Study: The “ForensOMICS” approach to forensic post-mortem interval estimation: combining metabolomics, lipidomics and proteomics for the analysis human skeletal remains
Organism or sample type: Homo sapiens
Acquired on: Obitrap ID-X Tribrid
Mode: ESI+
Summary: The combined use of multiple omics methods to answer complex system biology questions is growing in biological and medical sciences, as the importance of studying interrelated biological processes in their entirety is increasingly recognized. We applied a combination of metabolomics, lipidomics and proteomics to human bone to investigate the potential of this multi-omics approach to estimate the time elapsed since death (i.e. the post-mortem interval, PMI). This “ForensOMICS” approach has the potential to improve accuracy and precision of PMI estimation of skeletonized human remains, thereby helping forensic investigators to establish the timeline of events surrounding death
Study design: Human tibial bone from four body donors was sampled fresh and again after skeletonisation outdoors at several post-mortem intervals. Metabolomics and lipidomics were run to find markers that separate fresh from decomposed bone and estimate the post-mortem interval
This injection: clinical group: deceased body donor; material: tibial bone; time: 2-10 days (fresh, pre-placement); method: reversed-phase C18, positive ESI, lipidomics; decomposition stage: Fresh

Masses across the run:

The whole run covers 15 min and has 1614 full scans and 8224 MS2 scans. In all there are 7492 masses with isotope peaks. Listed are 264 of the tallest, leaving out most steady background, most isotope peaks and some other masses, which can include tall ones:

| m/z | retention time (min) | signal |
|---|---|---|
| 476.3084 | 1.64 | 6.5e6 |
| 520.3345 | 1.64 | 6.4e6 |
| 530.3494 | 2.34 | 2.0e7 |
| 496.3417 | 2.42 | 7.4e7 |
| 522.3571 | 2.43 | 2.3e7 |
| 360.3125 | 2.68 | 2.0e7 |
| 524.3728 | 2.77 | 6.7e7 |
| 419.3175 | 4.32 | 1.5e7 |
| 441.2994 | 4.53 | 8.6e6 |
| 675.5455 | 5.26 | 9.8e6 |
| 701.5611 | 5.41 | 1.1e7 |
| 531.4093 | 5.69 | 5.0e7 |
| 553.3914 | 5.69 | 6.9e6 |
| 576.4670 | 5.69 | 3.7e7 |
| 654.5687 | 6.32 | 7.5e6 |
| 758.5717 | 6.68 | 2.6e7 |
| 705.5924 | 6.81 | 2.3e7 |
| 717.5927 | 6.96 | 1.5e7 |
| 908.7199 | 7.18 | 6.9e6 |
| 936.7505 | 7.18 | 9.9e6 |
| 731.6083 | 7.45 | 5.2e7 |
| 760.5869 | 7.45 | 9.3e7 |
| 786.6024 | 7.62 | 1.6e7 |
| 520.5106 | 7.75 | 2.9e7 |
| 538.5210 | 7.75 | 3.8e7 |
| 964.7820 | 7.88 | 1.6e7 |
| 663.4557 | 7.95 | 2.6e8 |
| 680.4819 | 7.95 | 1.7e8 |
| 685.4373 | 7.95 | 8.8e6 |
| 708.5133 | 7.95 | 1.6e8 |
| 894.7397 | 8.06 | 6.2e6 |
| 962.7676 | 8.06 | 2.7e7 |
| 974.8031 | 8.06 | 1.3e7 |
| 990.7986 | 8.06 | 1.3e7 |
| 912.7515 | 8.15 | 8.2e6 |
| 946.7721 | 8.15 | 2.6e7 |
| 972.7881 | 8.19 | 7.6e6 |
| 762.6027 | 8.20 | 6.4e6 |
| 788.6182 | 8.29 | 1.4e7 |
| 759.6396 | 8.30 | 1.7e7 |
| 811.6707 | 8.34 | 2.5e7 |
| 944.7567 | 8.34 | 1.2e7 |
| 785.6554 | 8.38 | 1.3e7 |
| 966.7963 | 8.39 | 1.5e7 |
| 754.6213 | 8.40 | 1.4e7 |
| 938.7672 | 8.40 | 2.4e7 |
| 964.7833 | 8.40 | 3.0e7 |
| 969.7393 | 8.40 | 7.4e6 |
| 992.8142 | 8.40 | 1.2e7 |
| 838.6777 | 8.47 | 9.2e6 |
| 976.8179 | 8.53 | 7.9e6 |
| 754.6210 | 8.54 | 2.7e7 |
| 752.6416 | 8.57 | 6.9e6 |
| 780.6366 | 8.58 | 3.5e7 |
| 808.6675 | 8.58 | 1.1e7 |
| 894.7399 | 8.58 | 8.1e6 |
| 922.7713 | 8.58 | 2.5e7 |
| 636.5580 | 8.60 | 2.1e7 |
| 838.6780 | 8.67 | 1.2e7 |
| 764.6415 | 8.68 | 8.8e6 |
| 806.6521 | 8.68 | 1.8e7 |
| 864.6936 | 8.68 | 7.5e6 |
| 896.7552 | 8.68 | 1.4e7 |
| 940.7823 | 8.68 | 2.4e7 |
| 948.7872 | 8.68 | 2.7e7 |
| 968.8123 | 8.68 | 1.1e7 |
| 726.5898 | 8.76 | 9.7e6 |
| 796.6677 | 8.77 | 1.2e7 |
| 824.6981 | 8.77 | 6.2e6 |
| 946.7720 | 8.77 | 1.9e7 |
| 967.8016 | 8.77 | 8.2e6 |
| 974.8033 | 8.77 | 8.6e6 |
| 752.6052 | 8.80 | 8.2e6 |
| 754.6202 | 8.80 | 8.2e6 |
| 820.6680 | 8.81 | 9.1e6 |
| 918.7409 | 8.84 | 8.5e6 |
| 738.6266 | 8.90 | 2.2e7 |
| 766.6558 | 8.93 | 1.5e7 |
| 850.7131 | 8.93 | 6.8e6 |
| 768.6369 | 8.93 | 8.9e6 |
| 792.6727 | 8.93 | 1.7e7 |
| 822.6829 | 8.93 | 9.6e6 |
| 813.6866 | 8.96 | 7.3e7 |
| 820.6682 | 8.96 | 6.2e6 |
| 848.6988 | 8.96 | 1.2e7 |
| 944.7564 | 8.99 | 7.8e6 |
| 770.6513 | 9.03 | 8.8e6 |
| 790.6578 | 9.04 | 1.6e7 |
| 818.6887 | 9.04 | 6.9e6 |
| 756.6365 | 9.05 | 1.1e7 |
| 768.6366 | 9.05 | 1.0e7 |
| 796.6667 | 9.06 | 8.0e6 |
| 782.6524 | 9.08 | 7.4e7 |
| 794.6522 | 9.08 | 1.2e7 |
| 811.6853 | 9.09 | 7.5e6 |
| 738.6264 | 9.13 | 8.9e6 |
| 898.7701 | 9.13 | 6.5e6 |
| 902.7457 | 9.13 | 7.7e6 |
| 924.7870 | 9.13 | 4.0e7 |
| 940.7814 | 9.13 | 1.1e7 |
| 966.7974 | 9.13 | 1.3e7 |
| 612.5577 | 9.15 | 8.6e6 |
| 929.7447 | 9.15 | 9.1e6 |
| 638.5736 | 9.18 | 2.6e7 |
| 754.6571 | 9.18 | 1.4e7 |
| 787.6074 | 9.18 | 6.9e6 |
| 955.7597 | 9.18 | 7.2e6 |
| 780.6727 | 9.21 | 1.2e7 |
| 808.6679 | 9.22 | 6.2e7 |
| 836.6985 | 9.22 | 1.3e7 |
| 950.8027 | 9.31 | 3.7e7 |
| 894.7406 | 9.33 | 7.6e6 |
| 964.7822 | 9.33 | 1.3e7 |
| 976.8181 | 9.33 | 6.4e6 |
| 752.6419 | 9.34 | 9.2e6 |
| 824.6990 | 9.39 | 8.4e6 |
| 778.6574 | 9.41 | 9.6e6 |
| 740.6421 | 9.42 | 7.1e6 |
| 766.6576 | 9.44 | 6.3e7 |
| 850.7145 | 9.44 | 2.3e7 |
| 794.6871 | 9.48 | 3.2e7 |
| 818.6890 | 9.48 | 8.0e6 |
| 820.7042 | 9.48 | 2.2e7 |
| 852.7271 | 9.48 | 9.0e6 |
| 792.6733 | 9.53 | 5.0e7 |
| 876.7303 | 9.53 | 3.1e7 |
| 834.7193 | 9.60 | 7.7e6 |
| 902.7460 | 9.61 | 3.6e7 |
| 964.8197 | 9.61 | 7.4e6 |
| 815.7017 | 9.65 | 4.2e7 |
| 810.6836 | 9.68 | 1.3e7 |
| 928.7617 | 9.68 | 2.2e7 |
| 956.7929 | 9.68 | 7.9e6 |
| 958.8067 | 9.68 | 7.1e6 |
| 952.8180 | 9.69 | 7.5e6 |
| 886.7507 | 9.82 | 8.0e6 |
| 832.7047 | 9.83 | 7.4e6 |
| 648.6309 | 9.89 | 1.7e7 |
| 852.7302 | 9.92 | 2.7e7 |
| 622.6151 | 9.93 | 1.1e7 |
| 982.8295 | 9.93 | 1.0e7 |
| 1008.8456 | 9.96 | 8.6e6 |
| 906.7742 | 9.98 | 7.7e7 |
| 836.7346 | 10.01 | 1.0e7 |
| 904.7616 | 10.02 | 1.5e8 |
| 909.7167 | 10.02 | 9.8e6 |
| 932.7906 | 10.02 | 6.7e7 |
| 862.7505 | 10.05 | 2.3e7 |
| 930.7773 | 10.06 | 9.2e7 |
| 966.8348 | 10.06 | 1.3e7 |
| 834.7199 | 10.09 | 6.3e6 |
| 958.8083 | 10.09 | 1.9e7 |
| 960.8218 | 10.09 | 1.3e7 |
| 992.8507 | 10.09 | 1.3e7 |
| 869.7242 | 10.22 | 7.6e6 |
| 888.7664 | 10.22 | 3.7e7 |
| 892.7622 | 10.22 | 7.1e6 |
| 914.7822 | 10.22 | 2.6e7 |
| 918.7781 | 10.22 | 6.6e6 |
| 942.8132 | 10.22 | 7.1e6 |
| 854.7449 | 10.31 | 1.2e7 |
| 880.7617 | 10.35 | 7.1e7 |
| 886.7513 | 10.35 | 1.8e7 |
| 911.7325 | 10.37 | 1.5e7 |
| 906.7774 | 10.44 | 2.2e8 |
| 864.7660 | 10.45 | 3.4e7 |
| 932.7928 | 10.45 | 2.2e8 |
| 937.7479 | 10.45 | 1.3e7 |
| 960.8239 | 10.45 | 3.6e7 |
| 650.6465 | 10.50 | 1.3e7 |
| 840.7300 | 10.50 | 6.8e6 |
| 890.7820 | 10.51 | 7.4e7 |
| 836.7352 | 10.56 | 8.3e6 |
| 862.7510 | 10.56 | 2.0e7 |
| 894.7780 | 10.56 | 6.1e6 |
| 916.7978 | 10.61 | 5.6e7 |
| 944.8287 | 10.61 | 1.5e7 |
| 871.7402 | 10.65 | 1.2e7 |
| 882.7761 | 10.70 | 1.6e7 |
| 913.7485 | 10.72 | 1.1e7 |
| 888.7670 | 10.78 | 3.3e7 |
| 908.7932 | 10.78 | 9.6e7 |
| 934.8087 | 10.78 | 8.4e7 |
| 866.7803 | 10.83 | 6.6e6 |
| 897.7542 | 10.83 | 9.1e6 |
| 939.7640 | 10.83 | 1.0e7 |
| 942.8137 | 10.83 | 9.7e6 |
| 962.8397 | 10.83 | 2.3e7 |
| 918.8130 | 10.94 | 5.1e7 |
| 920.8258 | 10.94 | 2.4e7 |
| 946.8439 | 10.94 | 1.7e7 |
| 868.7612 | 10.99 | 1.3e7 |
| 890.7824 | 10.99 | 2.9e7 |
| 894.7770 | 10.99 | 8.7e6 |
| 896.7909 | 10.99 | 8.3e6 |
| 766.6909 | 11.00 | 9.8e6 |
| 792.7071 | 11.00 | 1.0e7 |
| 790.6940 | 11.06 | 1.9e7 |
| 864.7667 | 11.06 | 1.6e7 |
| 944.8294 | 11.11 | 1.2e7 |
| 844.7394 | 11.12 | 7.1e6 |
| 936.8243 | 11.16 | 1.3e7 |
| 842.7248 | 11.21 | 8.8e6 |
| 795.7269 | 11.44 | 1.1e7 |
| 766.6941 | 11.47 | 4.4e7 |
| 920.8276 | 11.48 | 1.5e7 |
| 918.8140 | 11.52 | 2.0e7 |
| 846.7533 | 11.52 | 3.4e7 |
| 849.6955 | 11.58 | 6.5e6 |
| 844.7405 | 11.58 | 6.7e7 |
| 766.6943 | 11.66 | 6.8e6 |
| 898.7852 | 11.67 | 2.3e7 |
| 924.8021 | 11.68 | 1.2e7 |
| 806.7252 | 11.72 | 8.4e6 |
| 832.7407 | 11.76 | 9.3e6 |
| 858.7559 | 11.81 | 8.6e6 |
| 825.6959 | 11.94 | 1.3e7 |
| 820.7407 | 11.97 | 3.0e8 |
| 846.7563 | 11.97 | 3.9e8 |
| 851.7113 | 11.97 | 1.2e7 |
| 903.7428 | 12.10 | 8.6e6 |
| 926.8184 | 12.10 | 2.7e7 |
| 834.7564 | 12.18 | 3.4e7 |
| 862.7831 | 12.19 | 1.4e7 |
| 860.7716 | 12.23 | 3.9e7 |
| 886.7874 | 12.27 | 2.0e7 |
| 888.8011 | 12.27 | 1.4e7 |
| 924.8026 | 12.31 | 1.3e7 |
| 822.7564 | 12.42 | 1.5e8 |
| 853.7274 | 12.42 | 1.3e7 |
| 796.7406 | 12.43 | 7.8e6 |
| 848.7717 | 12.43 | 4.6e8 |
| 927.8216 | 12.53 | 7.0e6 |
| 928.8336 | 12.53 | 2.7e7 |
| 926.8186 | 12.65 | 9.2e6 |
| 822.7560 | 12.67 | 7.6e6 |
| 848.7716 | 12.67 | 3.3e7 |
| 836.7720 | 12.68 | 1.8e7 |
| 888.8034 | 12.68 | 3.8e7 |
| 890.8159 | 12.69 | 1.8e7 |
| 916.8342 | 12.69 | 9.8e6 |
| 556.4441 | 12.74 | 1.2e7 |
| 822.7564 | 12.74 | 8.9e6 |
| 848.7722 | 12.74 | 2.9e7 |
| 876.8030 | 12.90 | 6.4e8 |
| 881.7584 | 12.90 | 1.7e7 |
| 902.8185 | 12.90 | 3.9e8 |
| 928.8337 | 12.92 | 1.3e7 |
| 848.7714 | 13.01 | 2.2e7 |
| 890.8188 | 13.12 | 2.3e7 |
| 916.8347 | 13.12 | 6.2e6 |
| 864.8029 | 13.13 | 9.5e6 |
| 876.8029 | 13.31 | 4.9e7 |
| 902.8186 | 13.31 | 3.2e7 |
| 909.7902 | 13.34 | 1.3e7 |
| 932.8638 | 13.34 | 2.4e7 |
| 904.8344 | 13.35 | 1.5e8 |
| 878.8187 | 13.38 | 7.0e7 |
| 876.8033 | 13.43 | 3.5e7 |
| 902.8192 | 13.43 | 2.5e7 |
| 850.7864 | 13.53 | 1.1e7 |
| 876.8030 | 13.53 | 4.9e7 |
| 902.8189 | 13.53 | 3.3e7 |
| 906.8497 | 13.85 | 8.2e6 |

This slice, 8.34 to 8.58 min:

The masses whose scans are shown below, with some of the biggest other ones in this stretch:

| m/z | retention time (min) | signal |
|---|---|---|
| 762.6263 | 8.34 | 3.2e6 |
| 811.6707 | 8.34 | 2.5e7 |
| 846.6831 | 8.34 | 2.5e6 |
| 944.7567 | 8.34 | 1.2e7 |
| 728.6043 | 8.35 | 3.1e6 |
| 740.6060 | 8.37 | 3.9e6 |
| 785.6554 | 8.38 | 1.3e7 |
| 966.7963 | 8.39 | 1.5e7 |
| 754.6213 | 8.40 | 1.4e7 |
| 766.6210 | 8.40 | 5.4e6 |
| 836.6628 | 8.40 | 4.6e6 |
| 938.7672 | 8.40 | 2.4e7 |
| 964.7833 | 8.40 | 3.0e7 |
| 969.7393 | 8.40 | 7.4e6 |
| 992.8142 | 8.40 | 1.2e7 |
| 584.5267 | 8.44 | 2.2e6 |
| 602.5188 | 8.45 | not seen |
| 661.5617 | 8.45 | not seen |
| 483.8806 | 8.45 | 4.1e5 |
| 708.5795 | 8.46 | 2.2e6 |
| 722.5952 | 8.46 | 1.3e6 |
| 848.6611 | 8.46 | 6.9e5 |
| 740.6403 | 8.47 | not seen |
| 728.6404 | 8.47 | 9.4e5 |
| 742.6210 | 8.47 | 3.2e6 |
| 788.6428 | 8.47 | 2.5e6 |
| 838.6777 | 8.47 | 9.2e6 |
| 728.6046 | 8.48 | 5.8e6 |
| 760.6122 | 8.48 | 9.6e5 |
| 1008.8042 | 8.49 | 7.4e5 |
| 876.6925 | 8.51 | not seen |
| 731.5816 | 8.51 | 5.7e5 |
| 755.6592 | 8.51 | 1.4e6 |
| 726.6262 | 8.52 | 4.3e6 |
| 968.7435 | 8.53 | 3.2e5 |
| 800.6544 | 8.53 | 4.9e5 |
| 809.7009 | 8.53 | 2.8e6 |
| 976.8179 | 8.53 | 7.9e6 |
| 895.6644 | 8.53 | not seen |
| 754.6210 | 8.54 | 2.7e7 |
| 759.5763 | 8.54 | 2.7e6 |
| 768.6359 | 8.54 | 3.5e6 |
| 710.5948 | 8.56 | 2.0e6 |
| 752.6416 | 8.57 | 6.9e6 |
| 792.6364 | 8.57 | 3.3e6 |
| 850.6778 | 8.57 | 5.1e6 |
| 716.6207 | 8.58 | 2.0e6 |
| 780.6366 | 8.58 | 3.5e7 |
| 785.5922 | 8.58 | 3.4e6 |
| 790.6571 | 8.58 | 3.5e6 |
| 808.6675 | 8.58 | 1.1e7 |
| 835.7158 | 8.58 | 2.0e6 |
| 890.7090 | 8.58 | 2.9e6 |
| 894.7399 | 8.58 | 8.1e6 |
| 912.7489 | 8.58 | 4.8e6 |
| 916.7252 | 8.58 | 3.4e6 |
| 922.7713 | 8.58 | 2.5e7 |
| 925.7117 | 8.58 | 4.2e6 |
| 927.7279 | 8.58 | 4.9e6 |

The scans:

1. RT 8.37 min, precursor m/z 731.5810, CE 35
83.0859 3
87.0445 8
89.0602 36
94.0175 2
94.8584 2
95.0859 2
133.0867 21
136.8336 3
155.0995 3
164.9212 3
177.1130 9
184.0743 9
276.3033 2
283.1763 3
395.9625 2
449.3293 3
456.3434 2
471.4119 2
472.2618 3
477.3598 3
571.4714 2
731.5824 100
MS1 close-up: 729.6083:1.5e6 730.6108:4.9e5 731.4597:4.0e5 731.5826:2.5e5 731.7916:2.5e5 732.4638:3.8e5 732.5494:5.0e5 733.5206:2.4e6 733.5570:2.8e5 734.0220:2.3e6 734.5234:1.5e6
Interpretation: Best ion formula, uncertain: C43H80NaO7+. This ion alone may not settle the call. The spectrum may be mixed.
Peak assignments:
- 83.0859 = C6H11+
- 87.0445 = C4H7O2+
- 95.0859 = C7H11+
- 283.1763 = C12H27O7+
- 477.3598 = C29H49O5+
- 571.4714 = C35H64NaO4+
- 731.5824 = C43H80NaO7+ precursor

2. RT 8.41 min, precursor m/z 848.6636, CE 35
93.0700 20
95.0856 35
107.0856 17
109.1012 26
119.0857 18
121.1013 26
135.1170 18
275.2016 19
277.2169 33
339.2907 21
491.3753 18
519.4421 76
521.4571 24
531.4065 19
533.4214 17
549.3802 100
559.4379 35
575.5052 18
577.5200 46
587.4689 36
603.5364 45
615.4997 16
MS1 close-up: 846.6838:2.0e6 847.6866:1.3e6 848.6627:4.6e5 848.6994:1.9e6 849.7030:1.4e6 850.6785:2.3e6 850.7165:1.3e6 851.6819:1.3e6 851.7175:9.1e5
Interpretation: Best ion formula, uncertain: C47H92N3NaO6P+. This ion alone may not settle the call. The spectrum may be mixed.
Peak assignments:
- 93.0700 = C7H9+
- 95.0856 = C7H11+
- 107.0856 = C8H11+
- 109.1012 = C8H13+
- 119.0857 = C9H11+
- 121.1013 = C9H13+
- 135.1170 = C10H15+
- 275.2016 = C18H27O2+
- 277.2169 = C18H29O2+
- 549.3802 = C29H55N2NaO4P+

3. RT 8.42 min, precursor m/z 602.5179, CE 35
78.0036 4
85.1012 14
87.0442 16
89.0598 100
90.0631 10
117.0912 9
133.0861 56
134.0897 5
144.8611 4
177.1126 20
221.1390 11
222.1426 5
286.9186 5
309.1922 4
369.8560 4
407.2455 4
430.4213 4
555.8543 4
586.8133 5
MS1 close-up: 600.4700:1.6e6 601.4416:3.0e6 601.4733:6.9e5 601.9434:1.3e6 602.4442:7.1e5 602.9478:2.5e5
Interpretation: Fragments with one fitting formula: 117.0912 C6H13O2+, 89.0598 C4H9O2+, 87.0442 C4H7O2+, 85.1012 C6H13+. Possible markers: 89.0598 (polyethylene glycol unit). No confident formula. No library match.

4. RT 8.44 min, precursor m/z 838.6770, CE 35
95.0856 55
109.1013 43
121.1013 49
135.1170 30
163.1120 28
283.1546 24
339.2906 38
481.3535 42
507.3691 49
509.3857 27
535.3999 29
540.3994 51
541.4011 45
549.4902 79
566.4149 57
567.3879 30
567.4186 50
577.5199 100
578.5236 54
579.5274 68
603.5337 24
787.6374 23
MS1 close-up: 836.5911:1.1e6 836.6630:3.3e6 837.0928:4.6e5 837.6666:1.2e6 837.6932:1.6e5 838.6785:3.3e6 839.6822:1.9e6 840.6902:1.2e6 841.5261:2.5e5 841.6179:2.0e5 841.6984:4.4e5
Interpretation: Best ion formula, uncertain: C49H92NO9+.
Peak assignments:
- 95.0856 = C7H11+
- 109.1013 = C8H13+
- 121.1013 = C9H13+
- 135.1170 = C10H15+
- 163.1120 = C11H15O+
- 283.1546 = C15H23O5+
- 339.2906 = C21H39O3+
- 481.3535 = C28H49O6+
- 507.3691 = C30H51O6+
- 509.3857 = C30H53O6+
- 535.3999 = C32H55O6+
- 549.4902 = C35H65O4+
- 567.3879 = C32H55O8+
- 577.5199 = C37H69O4+
- 603.5337 = C39H71O4+

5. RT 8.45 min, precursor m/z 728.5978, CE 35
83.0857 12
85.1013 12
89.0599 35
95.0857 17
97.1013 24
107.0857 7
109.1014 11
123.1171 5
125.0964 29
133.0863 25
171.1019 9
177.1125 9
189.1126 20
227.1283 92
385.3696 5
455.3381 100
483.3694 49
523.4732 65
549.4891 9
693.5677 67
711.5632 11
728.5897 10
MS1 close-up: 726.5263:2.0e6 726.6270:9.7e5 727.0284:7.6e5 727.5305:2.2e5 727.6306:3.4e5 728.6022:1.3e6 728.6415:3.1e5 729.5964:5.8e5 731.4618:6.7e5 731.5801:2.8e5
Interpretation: Fragments with one fitting formula: 171.1019 C9H15O3+, 125.0964 C8H13O+, 109.1014 C8H13+, 107.0857 C8H11+, 97.1013 C7H13+, 95.0857 C7H11+, 89.0599 C4H9O2+, 85.1013 C6H13+, 83.0857 C6H11+. Possible markers: 89.0599 (polyethylene glycol unit). No confident formula. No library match.

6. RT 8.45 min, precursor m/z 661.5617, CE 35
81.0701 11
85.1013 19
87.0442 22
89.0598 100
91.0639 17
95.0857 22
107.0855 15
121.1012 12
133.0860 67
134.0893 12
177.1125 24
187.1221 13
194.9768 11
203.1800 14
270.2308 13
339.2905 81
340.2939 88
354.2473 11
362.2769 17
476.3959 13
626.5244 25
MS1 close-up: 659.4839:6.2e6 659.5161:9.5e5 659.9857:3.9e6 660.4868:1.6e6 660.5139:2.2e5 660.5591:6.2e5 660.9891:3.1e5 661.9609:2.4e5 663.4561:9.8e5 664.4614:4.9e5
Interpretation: Best ion formula, uncertain: C41H74NO5+.

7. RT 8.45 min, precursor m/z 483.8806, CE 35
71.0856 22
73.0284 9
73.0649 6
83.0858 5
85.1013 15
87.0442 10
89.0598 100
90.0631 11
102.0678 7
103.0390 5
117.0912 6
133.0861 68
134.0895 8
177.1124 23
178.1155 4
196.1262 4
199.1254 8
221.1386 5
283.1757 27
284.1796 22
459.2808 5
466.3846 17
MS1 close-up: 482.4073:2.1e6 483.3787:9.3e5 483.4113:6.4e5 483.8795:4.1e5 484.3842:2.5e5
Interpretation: Fragments with one fitting formula: 117.0912 C6H13O2+, 103.0390 C4H7O3+, 89.0598 C4H9O2+, 87.0442 C4H7O2+, 85.1013 C6H13+, 83.0858 C6H11+, 73.0649 C4H9O+, 73.0284 C3H5O2+, 71.0856 C5H11+. Possible markers: 89.0598 (polyethylene glycol unit). No confident formula. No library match. The spectrum may be mixed.

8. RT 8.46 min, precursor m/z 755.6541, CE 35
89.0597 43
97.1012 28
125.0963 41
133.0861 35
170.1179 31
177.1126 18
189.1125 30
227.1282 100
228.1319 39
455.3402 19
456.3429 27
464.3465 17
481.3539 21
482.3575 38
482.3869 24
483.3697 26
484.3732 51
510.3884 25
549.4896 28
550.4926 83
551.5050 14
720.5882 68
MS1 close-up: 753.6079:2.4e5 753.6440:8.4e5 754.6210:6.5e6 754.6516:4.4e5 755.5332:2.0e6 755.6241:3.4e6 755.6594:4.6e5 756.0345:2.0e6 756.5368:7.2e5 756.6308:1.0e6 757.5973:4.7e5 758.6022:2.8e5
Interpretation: Fragments with one fitting formula: 170.1179 C9H16NO2+, 125.0963 C8H13O+, 97.1012 C7H13+, 89.0597 C4H9O2+. Possible markers: 89.0597 (polyethylene glycol unit). No confident formula. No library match. The spectrum may be mixed.

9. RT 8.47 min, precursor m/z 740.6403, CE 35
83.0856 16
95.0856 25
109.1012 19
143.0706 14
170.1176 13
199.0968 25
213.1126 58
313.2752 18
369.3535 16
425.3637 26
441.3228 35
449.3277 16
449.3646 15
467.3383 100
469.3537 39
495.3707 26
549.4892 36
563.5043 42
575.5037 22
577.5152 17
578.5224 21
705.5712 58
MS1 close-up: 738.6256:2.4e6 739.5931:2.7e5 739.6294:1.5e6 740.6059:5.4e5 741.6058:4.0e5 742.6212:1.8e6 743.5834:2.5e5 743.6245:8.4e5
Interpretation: Best ion formula, uncertain: C44H86NO7+. This scan alone may not settle the call.
Peak assignments:
- 83.0856 = C6H11+
- 95.0856 = C7H11+
- 109.1012 = C8H13+
- 143.0706 = C7H11O3+
- 170.1176 = C9H16NO2+
- 199.0968 = C10H15O4+
- 213.1126 = C11H17O4+
- 313.2752 = C19H37O3+
- 369.3535 = C27H45+
- 425.3637 = C26H49O4+
- 441.3228 = C25H45O6+
- 469.3537 = C27H49O6+
- 549.4892 = C35H65O4+
- 563.5043 = C36H67O4+

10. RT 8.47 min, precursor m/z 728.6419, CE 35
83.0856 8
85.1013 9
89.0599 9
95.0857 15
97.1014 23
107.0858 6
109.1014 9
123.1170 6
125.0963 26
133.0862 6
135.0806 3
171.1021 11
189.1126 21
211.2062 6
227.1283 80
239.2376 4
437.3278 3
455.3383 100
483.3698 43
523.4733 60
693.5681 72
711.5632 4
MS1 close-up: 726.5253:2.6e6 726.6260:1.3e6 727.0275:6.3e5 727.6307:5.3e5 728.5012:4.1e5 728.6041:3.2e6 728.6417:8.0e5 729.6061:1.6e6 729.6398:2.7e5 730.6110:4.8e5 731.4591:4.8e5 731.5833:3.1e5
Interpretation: Best ion formula, uncertain: C43H86NO7+. The spectrum may be mixed.
Peak assignments:
- 83.0856 = C6H11+
- 85.1013 = C6H13+
- 95.0857 = C7H11+
- 97.1014 = C7H13+
- 107.0858 = C8H11+
- 109.1014 = C8H13+
- 123.1170 = C9H15+
- 125.0963 = C8H13O+
- 171.1021 = C9H15O3+
- 189.1126 = C9H17O4+
- 211.2062 = C14H27O+
- 227.1283 = C12H19O4+
- 523.4733 = C33H63O4+

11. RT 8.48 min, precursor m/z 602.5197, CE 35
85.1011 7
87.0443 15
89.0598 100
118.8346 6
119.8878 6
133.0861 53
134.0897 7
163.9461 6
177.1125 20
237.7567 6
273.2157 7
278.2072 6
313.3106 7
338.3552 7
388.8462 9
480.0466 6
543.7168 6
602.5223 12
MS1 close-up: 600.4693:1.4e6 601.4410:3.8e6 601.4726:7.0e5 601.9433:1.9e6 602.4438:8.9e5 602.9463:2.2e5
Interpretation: Fragments with one fitting formula: 89.0598 C4H9O2+, 87.0443 C4H7O2+, 85.1011 C6H13+. Possible markers: 89.0598 (polyethylene glycol unit). No confident formula. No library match.

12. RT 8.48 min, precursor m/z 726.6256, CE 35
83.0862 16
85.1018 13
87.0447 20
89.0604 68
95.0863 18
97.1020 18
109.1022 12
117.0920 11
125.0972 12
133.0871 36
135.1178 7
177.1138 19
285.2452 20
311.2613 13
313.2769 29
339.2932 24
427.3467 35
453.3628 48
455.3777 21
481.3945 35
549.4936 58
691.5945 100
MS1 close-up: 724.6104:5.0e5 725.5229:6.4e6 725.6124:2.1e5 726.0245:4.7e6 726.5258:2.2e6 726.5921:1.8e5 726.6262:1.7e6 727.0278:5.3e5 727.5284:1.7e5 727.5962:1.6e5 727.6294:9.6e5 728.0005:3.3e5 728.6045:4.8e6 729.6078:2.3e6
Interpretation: Best ion formula, uncertain: C43H84NO7+. The spectrum may be mixed.

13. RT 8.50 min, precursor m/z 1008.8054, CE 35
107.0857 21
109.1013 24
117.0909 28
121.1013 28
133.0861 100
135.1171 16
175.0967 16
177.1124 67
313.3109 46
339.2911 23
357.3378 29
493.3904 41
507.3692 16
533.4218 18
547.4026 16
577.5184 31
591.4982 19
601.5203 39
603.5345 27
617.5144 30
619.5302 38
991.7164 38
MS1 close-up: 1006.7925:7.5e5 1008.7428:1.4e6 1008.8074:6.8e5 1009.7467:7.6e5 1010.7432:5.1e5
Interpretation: Fragments with one fitting formula: 135.1171 C10H15+, 121.1013 C9H13+, 117.0909 C6H13O2+, 109.1013 C8H13+, 107.0857 C8H11+. No confident formula. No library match. The spectrum may be mixed.

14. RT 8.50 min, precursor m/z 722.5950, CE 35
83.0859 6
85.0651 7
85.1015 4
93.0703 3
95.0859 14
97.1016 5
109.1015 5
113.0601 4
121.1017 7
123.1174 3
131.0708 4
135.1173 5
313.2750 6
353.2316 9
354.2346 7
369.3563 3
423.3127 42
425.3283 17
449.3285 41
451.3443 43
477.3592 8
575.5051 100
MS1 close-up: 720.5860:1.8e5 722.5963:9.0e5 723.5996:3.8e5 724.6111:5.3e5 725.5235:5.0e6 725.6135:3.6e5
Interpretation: Best ion formula, uncertain: C43H80NO7+. This ion alone may not settle the call.
Peak assignments:
- 83.0859 = C6H11+
- 85.0651 = C5H9O+
- 85.1015 = C6H13+
- 95.0859 = C7H11+
- 97.1016 = C7H13+
- 109.1015 = C8H13+
- 121.1017 = C9H13+
- 135.1173 = C10H15+
- 313.2750 = C19H37O3+
- 353.2316 = C20H33O5+
- 423.3127 = C25H43O5+
- 425.3283 = C25H45O5+
- 449.3285 = C27H45O5+
- 477.3592 = C29H49O5+
- 575.5051 = C37H67O4+

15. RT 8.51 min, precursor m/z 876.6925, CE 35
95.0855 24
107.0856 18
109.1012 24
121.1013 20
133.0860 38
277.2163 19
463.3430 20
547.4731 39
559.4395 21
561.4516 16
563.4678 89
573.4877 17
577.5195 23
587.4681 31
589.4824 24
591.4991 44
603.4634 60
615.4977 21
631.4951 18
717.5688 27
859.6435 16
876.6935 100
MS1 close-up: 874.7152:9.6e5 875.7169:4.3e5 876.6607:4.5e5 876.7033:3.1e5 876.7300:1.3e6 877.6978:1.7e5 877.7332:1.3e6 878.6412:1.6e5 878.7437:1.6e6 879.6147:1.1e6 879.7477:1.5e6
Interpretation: Fragments with one fitting formula: 121.1013 C9H13+, 109.1012 C8H13+, 107.0856 C8H11+, 95.0855 C7H11+. No confident formula. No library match.

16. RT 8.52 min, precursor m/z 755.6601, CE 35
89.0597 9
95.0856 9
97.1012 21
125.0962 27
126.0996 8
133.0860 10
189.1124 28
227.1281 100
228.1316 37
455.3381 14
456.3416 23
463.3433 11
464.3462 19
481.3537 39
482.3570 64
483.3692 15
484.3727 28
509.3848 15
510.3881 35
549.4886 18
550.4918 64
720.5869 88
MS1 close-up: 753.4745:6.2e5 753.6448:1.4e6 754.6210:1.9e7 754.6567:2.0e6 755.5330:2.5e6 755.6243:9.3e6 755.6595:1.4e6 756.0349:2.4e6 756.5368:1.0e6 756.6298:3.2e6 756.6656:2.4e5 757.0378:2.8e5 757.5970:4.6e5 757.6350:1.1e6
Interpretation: Fragments with one fitting formula: 125.0962 C8H13O+, 97.1012 C7H13+, 95.0856 C7H11+, 89.0597 C4H9O2+. No confident formula. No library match. The spectrum may be mixed.

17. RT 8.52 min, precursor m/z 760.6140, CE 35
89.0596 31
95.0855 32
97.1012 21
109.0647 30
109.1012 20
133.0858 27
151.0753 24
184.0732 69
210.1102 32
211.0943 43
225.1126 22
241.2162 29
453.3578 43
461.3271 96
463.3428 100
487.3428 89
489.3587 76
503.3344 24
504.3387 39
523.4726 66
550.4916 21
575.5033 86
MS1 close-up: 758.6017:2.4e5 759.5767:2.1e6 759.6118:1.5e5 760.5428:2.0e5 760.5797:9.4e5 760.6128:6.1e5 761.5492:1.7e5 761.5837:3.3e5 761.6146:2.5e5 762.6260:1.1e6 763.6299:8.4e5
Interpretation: Fragments with one fitting formula: 109.1012 C8H13+, 109.0647 C7H9O+, 97.1012 C7H13+, 95.0855 C7H11+, 89.0596 C4H9O2+. Possible markers: 89.0596 (polyethylene glycol unit). No confident formula. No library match. The spectrum may be mixed.

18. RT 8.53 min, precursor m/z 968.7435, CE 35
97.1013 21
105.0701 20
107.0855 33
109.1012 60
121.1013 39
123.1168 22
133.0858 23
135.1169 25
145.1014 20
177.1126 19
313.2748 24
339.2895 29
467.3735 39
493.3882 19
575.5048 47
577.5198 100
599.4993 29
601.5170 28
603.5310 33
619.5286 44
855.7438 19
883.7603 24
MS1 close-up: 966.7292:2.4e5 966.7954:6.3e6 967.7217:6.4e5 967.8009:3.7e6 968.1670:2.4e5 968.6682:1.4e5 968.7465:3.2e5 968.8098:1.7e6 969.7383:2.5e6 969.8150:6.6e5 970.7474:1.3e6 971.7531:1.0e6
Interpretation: Fragments with one fitting formula: 145.1014 C11H13+, 135.1169 C10H15+, 123.1168 C9H15+, 121.1013 C9H13+, 109.1012 C8H13+, 107.0855 C8H11+, 105.0701 C8H9+, 97.1013 C7H13+. No confident formula. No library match. The spectrum may be mixed.

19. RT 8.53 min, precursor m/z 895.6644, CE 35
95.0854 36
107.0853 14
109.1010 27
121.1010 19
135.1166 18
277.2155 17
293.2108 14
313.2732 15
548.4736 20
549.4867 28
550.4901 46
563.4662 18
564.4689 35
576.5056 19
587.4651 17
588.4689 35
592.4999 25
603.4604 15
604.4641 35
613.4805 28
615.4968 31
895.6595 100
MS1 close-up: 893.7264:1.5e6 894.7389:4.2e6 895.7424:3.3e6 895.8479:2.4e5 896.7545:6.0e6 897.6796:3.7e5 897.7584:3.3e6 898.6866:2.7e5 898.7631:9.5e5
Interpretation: Fragments with one fitting formula: 135.1166 C10H15+, 121.1010 C9H13+, 109.1010 C8H13+, 107.0853 C8H11+, 95.0854 C7H11+. No confident formula. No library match.

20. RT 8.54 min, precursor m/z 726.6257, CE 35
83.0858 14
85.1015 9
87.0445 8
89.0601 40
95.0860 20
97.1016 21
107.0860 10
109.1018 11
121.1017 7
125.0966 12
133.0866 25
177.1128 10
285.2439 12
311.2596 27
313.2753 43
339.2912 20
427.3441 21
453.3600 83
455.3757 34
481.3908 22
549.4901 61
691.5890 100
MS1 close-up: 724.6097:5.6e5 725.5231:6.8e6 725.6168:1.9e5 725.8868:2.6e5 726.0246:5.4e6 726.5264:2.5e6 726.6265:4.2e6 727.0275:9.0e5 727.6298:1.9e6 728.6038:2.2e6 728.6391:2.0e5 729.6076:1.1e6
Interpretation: Best ion formula, uncertain: C43H84NO7+. The spectrum may be mixed.
Peak assignments:
- 83.0858 = C6H11+
- 85.1015 = C6H13+
- 87.0445 = C4H7O2+
- 95.0860 = C7H11+
- 97.1016 = C7H13+
- 107.0860 = C8H11+
- 109.1018 = C8H13+
- 121.1017 = C9H13+
- 125.0966 = C8H13O+
- 311.2596 = C19H35O3+
- 313.2753 = C19H37O3+
- 339.2912 = C24H37N+•
- 481.3908 = C29H53O5+
- 549.4901 = C35H65O4+
- 691.5890 = C43H79O6+

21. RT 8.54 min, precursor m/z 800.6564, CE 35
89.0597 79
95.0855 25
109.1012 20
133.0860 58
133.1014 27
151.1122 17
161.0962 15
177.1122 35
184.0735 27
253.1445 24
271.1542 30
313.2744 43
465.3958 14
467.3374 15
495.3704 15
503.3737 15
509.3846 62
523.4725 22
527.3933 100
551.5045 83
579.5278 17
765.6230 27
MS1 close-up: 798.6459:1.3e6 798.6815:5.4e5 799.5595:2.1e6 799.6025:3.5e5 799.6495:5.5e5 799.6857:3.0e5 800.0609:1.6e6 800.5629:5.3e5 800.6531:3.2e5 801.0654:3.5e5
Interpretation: Fragments with one fitting formula: 151.1122 C10H15O+, 109.1012 C8H13+, 95.0855 C7H11+, 89.0597 C4H9O2+. Possible markers: 89.0597 (polyethylene glycol unit). No confident formula. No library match. The spectrum may be mixed.

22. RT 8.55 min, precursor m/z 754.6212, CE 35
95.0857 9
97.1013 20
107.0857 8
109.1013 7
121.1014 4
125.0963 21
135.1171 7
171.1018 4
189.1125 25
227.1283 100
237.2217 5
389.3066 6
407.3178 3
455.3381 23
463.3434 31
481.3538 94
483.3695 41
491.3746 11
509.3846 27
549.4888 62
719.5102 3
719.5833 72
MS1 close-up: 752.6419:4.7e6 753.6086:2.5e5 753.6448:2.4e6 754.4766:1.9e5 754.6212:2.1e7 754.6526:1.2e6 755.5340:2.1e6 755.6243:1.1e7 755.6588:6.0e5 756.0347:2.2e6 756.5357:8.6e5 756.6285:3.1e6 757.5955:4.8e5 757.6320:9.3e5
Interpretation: Best ion formula, uncertain: C44H84NO8+.
Peak assignments:
- 95.0857 = C7H11+
- 97.1013 = C7H13+
- 107.0857 = C8H11+
- 109.1013 = C8H13+
- 125.0963 = C8H13O+
- 135.1171 = C10H15+
- 171.1018 = C9H15O3+
- 189.1125 = C9H17O4+
- 227.1283 = C12H19O4+
- 237.2217 = C16H29O+
- 389.3066 = C25H41O3+
- 455.3381 = C26H47O6+
- 481.3538 = C28H49O6+
- 483.3695 = C28H51O6+
- 509.3846 = C30H53O6+
- 549.4888 = C35H65O4+
- 719.5833 = C44H79O7+

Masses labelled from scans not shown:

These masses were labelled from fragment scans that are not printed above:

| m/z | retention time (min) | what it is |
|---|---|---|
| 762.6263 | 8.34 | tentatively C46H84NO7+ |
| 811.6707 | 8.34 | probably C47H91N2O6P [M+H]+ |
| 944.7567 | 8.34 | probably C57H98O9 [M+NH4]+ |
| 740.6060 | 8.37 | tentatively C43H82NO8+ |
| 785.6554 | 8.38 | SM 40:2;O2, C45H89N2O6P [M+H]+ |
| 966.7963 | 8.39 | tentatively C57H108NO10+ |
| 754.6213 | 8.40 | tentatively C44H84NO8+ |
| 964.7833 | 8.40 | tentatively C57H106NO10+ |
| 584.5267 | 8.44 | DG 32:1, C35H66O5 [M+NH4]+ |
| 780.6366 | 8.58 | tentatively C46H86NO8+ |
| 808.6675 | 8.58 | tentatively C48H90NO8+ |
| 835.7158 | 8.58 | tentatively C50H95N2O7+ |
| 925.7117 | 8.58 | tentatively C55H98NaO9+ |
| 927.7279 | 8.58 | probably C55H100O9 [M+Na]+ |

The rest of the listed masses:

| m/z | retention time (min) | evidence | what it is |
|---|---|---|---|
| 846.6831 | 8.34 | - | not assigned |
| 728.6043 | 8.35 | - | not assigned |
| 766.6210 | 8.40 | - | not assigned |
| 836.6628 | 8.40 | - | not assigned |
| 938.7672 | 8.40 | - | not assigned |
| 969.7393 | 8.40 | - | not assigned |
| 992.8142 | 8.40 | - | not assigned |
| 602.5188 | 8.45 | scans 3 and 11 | not assigned |
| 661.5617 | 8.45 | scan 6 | perhaps an isotope peak of C41H74NO5+ (not in the survey scan, so doubtful) |
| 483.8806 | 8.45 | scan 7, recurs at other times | not assigned (perhaps background, or a peak's tail) |
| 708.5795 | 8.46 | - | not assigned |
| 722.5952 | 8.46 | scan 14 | tentatively C43H80NO7+ |
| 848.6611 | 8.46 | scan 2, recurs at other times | tentatively C47H92N3NaO6P+ (the spectrum may be mixed) (perhaps background, or a peak's tail) |
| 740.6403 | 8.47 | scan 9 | tentatively C44H86NO7+ (not in the survey scan, so doubtful) |
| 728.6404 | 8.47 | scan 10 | tentatively C43H86NO7+ (the spectrum may be mixed) |
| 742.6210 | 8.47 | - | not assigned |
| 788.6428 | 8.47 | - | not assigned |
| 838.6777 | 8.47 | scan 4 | tentatively C49H92NO9+ |
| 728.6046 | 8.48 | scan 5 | not assigned |
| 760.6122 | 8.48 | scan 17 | not assigned |
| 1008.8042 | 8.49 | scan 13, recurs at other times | not assigned (perhaps background, or a peak's tail) |
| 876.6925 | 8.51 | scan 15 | not assigned |
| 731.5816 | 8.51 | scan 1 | tentatively C43H80NaO7+ (the spectrum may be mixed) |
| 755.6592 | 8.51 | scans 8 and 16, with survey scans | probably an isotope peak of 754.6555 |
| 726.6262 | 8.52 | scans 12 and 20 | tentatively C43H84NO7+ (the spectrum may be mixed) |
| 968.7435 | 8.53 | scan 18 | not assigned |
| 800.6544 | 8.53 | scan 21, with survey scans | probably an isotope peak of 799.6502 |
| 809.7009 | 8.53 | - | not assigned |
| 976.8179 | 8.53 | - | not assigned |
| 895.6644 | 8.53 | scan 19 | not assigned |
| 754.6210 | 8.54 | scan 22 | tentatively C44H84NO8+ |
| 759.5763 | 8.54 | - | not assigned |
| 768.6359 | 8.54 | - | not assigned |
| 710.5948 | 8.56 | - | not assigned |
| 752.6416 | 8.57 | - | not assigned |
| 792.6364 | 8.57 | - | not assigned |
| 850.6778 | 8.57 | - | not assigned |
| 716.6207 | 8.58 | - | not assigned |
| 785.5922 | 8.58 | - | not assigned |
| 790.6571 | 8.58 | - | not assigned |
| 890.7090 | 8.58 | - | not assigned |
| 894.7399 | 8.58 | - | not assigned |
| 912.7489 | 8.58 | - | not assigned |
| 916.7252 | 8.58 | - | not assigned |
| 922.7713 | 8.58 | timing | probably [M+NH4]+ of the molecule that gives 927.7279 (C55H100O9) |

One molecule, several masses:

- At 8.58 min, 2 masses probably come from one molecule, C55H100O9: 927.7279 [M+Na]+ and 922.7713 [M+NH4]+.